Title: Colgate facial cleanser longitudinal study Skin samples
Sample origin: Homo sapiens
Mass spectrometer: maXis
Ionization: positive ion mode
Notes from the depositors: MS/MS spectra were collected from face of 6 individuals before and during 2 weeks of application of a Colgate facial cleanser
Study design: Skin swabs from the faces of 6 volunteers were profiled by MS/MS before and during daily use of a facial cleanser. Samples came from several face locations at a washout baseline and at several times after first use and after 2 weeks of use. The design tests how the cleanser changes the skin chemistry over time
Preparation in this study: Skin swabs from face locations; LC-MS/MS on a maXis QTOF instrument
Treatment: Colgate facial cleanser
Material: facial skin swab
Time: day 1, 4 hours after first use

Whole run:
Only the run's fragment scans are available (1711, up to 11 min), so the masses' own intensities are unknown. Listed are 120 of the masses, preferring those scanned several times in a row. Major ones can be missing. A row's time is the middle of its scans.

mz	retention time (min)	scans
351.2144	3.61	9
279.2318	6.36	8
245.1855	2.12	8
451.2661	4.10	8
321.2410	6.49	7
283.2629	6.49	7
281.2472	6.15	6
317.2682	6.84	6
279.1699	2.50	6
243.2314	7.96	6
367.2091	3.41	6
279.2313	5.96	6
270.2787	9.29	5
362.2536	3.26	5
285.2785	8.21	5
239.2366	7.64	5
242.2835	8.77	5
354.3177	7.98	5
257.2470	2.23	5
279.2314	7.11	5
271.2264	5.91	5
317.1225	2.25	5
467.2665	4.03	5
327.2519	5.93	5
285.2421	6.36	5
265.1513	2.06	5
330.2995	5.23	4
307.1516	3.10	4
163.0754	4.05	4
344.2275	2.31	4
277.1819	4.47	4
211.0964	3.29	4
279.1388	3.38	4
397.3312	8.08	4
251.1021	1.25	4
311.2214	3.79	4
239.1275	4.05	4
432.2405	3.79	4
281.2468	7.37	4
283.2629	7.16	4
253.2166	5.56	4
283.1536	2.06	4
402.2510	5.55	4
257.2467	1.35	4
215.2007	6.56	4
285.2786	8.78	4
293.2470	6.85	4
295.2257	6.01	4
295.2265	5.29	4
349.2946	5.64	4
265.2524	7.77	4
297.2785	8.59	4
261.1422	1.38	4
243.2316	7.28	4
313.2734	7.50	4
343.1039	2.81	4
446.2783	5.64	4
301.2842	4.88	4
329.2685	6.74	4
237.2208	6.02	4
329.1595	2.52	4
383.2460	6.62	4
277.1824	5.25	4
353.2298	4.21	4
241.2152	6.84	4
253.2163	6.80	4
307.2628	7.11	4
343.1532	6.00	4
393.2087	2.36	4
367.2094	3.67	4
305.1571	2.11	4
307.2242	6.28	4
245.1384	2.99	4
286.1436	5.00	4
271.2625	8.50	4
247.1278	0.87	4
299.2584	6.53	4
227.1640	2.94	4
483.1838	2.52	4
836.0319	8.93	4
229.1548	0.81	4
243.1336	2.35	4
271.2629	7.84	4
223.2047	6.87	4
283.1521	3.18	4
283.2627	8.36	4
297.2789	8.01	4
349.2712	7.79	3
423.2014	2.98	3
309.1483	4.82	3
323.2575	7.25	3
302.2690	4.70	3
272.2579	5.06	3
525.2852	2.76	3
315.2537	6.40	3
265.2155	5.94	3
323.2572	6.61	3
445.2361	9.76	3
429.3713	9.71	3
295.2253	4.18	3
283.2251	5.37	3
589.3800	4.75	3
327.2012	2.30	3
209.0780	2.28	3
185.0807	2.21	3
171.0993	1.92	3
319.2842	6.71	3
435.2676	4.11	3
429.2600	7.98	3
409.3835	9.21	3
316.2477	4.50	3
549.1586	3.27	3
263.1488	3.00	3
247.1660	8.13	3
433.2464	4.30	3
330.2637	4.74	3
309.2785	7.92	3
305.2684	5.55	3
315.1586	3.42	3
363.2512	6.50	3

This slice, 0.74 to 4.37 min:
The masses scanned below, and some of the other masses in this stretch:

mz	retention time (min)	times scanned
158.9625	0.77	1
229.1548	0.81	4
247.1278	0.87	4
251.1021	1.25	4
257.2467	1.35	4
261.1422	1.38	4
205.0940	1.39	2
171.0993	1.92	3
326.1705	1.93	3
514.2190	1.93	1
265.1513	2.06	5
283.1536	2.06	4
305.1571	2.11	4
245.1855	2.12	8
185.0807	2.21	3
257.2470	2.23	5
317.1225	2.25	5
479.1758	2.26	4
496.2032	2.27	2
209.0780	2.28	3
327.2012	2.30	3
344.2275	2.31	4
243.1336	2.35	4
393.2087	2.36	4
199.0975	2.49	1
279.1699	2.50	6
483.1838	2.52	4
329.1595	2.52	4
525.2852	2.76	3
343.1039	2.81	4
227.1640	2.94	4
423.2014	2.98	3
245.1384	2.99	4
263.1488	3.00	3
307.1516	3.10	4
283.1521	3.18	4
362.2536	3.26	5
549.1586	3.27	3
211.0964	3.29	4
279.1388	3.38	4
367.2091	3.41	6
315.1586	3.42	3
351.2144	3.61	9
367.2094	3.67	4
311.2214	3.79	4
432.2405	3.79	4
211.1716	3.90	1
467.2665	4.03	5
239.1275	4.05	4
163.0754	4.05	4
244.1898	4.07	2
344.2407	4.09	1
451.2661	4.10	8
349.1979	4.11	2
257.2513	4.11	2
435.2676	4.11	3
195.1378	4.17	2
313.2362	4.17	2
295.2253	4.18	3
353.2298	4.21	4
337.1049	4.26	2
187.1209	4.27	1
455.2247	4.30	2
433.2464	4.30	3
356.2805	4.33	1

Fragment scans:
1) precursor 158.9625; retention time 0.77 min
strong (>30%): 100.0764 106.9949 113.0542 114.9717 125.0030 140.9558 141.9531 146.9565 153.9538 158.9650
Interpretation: Reads as salt cluster ion. A better scan would help confirm this. Estimated probability 0.62.

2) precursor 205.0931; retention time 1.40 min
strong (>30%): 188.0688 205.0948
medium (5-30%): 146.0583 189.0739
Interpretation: Formula candidates: C9H12F3N2+ 0.83; C9H14N2NaO2+ 0.11. The first would be C9H11F3N2 as [M+H]+.

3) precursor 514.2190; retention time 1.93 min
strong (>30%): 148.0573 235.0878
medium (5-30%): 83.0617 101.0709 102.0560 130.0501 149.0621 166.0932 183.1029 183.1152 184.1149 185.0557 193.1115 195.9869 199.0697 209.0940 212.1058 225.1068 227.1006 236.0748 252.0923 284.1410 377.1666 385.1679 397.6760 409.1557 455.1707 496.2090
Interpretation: C24H29FN7O5+ fits the precursor's mass; [M+H]+ of C24H28FN7O5. Structure not assigned.
Assigned peaks:
496.2090 C24H27FN7O4+
455.1707 C23H24FN4O5+
252.0923 C15H11FN3+
225.1068 C16H14F+
130.0501 C5H8NO3+
102.0560 C4H8NO2+
101.0709 C4H9N2O+

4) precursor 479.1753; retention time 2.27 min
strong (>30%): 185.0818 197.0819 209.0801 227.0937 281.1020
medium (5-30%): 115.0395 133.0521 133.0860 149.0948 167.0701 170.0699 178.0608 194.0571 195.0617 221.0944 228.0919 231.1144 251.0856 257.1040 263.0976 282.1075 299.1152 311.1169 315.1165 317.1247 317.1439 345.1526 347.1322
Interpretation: [M+H]+ of C20H30O13; probably Kelampayoside A, COc1cc(OC2OC(COC3OCC(O)(CO)C3O)C(O)C(O)C2O)cc(OC)c1OC or a near isomer. Estimated probability 0.86. Likely class: Organooxygen compounds.
Ranked candidates for C20H30O13 [M+H]+:
Kelampayoside A, COc1cc(OC2OC(COC3OCC(O)(CO)C3O)C(O)C(O)C2O)cc(OC)c1OC: 23%
COc1cc(OC2OC(COC3OCC(O)C(O)C3O)C(O)C(O)C2O)cc(OC)c1OC: 3%
none of these: 74%
Assigned peaks:
347.1322 C15H23O9+
345.1526 C16H25O8+
317.1439 C11H25O10+
317.1247 C14H21O8+
281.1020 C14H17O6+
221.0944 C16H13O+
209.0801 C11H13O4+
197.0819 C10H13O4+
185.0818 C9H13O4+
167.0701 C9H11O3+
149.0948 C10H13O+
133.0860 C6H13O3+
115.0395 C5H7O3+

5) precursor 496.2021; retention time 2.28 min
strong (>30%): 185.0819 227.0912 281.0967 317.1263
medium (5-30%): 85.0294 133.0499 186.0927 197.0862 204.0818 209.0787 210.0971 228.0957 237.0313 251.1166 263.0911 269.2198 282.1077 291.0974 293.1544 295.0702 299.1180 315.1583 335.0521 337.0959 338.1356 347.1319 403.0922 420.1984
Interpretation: Elutes with scan 4, and together they fit one molecule, C20H30O13, as [M+H]+ there and [M+NH4]+ here. So this ion is probably C20H34NO13+.
Assigned peaks:
347.1319 C15H23O9+
337.0959 C9H21O13+
315.1583 C19H23O4+
263.0911 C14H15O5+
227.0912 C11H15O5+
210.0971 C7H16NO6+
204.0818 C15H10N+
185.0819 C9H13O4+
133.0499 C5H9O4+
85.0294 C4H5O2+

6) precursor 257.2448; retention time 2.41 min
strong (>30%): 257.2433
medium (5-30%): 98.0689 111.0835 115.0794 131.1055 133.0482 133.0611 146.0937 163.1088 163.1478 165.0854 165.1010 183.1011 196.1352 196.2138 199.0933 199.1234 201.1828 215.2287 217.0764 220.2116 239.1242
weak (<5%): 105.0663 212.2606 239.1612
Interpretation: Mass differences fit C4H8 to 201.1828.

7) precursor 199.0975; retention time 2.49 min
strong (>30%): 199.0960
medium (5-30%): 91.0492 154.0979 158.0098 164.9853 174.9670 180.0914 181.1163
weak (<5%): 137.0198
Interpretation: Ion formula probably C10H15O4+. A better scan would help confirm this.

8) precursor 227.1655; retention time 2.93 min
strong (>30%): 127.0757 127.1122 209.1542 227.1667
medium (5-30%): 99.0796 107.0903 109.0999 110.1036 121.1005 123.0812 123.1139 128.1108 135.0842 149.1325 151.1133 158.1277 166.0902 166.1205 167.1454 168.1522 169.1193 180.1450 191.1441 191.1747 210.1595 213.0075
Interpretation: Formula candidates: C13H23O3+ 0.85. Assuming C13H23O3+: assigned product ions: 209.1542 C13H21O2+, 191.1441 C13H19O+, 149.1325 C11H17+, 127.1122 C8H15O+, 127.0757 C7H11O2+, 123.0812 C8H11O+, 121.1005 C9H13+, 109.0999 C8H13+, 99.0796 C6H11O+. Mass differences fit H2O to 209.1542, 2 H2O to 191.1441.

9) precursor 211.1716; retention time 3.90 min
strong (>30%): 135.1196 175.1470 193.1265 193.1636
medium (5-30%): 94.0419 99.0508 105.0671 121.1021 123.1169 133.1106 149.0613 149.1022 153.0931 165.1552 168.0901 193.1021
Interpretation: By mass alone: 121.1021 C9H13+.

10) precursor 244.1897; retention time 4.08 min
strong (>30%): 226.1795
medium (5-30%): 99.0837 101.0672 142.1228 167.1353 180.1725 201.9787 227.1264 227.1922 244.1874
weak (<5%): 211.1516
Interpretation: Ion C13H26NO3+, likely [M+H]+ of C13H25NO3; structure open. Estimated probability 0.86.
Assigned peaks:
244.1874 precursor
226.1795 C13H24NO2+
142.1228 C8H16NO+

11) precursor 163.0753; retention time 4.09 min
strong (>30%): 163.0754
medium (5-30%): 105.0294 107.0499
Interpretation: Ion formula probably C10H11O2+. A better scan would help confirm this.

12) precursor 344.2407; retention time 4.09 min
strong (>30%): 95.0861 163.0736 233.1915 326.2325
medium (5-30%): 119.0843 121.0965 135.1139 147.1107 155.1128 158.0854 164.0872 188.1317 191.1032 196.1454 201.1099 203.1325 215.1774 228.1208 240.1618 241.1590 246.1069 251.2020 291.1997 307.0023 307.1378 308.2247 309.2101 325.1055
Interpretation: Composition C18H34NO5+; not identified further. A better scan would help confirm this.

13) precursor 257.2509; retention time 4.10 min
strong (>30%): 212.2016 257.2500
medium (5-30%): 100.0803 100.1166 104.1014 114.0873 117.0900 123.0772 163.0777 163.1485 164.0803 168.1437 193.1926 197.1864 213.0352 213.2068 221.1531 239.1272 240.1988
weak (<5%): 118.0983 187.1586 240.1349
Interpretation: No annotation.

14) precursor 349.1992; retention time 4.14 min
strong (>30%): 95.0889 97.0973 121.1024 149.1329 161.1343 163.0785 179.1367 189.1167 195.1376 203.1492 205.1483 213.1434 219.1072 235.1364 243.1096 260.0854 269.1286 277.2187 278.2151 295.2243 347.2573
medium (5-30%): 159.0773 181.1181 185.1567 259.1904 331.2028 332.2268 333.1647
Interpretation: By mass alone: 149.1329 C11H17+.

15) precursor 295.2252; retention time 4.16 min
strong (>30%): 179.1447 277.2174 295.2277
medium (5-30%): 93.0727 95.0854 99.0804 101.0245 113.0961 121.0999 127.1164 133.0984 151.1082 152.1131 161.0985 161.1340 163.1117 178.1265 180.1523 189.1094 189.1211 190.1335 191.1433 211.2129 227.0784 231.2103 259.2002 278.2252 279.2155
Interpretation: Ion C18H31O3+, likely [M+H]+ of C18H30O3; structure open. Estimated probability 0.75.
Assigned peaks:
295.2277 precursor
277.2174 C18H29O2+
231.2103 C17H27+
191.1433 C13H19O+
163.1117 C11H15O+
121.0999 C9H13+
113.0961 C7H13O+
101.0245 C4H5O3+
99.0804 C6H11O+
95.0854 C7H11+

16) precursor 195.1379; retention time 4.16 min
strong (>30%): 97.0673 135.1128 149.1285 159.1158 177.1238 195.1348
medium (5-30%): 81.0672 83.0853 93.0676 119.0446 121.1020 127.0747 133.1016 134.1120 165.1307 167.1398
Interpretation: Mass differences fit 2 H2O to 159.1158, C5H8 to 127.0747. By mass alone: 133.1016 C10H13+, 121.1020 C9H13+, 83.0853 C6H11+.

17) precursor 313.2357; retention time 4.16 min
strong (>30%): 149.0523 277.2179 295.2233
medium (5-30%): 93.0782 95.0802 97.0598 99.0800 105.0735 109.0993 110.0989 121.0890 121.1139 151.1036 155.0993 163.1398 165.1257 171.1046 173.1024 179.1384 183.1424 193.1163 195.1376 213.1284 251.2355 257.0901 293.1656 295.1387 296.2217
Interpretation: Ion C18H33O4+, likely [M+H]+ of C18H32O4; structure open. Much of the strong signal is not assigned to this ion.

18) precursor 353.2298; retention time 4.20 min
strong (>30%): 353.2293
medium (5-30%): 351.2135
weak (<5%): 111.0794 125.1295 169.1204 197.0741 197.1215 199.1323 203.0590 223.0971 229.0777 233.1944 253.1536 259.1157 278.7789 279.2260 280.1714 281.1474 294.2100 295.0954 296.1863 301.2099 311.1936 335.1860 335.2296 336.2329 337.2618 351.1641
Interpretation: Ion formula probably C20H33O5+. A better scan would help confirm this.

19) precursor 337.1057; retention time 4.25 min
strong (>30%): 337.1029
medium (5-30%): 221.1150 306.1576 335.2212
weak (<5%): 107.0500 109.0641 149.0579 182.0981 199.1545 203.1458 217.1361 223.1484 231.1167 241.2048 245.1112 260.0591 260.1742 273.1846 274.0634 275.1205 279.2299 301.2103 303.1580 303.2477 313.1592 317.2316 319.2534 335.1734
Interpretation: Ion formula probably C18H18NaO5+. This ion alone may not settle the call.

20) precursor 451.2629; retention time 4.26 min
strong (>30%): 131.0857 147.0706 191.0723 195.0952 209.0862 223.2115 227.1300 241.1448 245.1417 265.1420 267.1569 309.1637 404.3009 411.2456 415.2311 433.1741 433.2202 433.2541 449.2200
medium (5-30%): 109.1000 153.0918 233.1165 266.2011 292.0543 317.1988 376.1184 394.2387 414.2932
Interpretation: Mass differences fit H2O to 433.2541. By mass alone: 131.0857 C10H11+.

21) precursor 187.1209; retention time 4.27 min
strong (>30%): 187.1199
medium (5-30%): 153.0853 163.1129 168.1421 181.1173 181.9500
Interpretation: Composition C10H16N2Na+; not identified further. This ion alone may not settle the call.

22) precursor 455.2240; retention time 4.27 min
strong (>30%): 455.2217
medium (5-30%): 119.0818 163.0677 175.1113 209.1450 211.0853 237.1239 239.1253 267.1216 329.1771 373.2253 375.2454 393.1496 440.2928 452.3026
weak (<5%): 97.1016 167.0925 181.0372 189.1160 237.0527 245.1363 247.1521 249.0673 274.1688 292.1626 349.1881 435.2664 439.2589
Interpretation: Ion formula probably C21H36NaO9+. This ion alone may not settle the call.

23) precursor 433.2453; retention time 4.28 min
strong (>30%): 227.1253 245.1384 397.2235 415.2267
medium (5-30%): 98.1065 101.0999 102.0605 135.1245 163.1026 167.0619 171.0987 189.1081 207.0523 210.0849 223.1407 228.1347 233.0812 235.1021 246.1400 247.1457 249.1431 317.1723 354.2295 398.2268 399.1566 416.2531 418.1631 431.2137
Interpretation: Composition C21H37O9+; not identified further. A better scan would help confirm this. Much of the strong signal is not assigned to this ion.

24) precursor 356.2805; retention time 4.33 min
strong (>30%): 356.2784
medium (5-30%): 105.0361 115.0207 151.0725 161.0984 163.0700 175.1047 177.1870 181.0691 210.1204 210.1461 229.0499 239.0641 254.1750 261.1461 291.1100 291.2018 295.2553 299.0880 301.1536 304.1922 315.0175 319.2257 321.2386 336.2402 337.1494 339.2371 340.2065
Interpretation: Ion formula probably C20H38NO4+. A better scan would help confirm this. Much of the strong signal is not assigned to this ion.

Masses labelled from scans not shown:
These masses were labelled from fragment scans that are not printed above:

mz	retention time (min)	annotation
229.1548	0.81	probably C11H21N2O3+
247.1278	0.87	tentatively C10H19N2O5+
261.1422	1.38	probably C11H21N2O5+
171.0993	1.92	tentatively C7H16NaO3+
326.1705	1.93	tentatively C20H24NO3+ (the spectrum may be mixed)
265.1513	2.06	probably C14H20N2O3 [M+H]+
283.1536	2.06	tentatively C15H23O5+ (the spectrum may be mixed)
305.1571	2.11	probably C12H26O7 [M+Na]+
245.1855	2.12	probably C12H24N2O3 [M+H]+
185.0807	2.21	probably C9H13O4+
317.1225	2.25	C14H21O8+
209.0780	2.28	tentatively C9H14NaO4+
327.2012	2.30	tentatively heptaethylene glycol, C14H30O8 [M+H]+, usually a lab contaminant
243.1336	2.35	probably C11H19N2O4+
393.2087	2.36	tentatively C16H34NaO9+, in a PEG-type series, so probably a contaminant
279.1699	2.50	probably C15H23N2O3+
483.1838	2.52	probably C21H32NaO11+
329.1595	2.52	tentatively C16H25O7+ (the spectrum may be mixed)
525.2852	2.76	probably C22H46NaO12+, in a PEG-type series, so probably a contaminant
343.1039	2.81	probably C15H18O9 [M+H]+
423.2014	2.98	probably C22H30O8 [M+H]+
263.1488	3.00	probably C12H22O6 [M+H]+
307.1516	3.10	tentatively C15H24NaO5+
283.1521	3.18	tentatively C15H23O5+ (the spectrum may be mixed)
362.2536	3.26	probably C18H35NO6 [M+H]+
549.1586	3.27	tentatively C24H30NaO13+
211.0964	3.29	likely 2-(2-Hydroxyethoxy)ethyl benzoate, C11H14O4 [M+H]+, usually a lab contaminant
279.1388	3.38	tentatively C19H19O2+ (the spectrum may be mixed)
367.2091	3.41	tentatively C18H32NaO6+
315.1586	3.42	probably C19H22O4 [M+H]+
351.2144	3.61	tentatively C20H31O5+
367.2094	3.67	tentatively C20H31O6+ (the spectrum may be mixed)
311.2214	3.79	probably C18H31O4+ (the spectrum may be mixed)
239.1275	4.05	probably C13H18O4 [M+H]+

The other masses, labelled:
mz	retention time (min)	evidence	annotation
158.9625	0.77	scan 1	probably a salt cluster ion
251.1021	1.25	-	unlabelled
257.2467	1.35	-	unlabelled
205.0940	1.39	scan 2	unlabelled
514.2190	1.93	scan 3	probably C24H28FN7O5 [M+H]+
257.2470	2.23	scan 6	unlabelled
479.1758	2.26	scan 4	likely Kelampayoside A or an isomer, C20H30O13 [M+H]+
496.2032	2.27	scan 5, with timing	probably [M+NH4]+ of the molecule that gives 479.1758 (likely Kelampayoside A or an isomer)
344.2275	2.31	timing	probably [M+NH4]+ of the molecule that gives 327.2012 (tentatively heptaethylene glycol), usually a lab contaminant
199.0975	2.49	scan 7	tentatively C10H15O4+
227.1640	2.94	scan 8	unlabelled
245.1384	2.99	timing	probably [M+H-H2O]+ of the molecule that gives 263.1488 (C12H22O6)
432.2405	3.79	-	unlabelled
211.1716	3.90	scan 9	unlabelled
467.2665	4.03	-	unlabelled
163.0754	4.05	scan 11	tentatively C10H11O2+
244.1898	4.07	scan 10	probably C13H25NO3 [M+H]+
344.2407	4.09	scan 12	probably C18H34NO5+
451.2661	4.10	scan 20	unlabelled
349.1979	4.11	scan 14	unlabelled
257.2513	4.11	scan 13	unlabelled
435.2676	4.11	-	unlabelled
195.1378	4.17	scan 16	unlabelled
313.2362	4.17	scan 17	probably C18H32O4 [M+H]+ (the spectrum may be mixed)
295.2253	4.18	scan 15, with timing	probably [M+H-H2O]+ of the molecule that gives 313.2362 (C18H32O4)
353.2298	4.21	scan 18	tentatively C20H33O5+
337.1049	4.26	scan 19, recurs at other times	tentatively C18H18NaO5+ (perhaps background, or a peak's tail)
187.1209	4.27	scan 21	probably C10H16N2Na+
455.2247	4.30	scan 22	tentatively C21H36NaO9+
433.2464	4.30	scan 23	probably C21H37O9+ (the spectrum may be mixed)
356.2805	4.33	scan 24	tentatively C20H38NO4+ (the spectrum may be mixed)

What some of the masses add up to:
- At 2.26 min, 2 masses probably come from one molecule, likely Kelampayoside A or an isomer (C20H30O13): 479.1758 [M+H]+ and 496.2032 [M+NH4]+.
- At 2.30 min, 2 masses probably come from one molecule, tentatively heptaethylene glycol (C14H30O8), usually a lab contaminant: 327.2012 [M+H]+ and 344.2275 [M+NH4]+.
- At 3.00 min, 2 masses probably come from one molecule, C12H22O6: 263.1488 [M+H]+ and 245.1384 [M+H-H2O]+.
- At 4.17 min, 2 masses probably come from one molecule, C18H32O4: 313.2362 [M+H]+ and 295.2253 [M+H-H2O]+.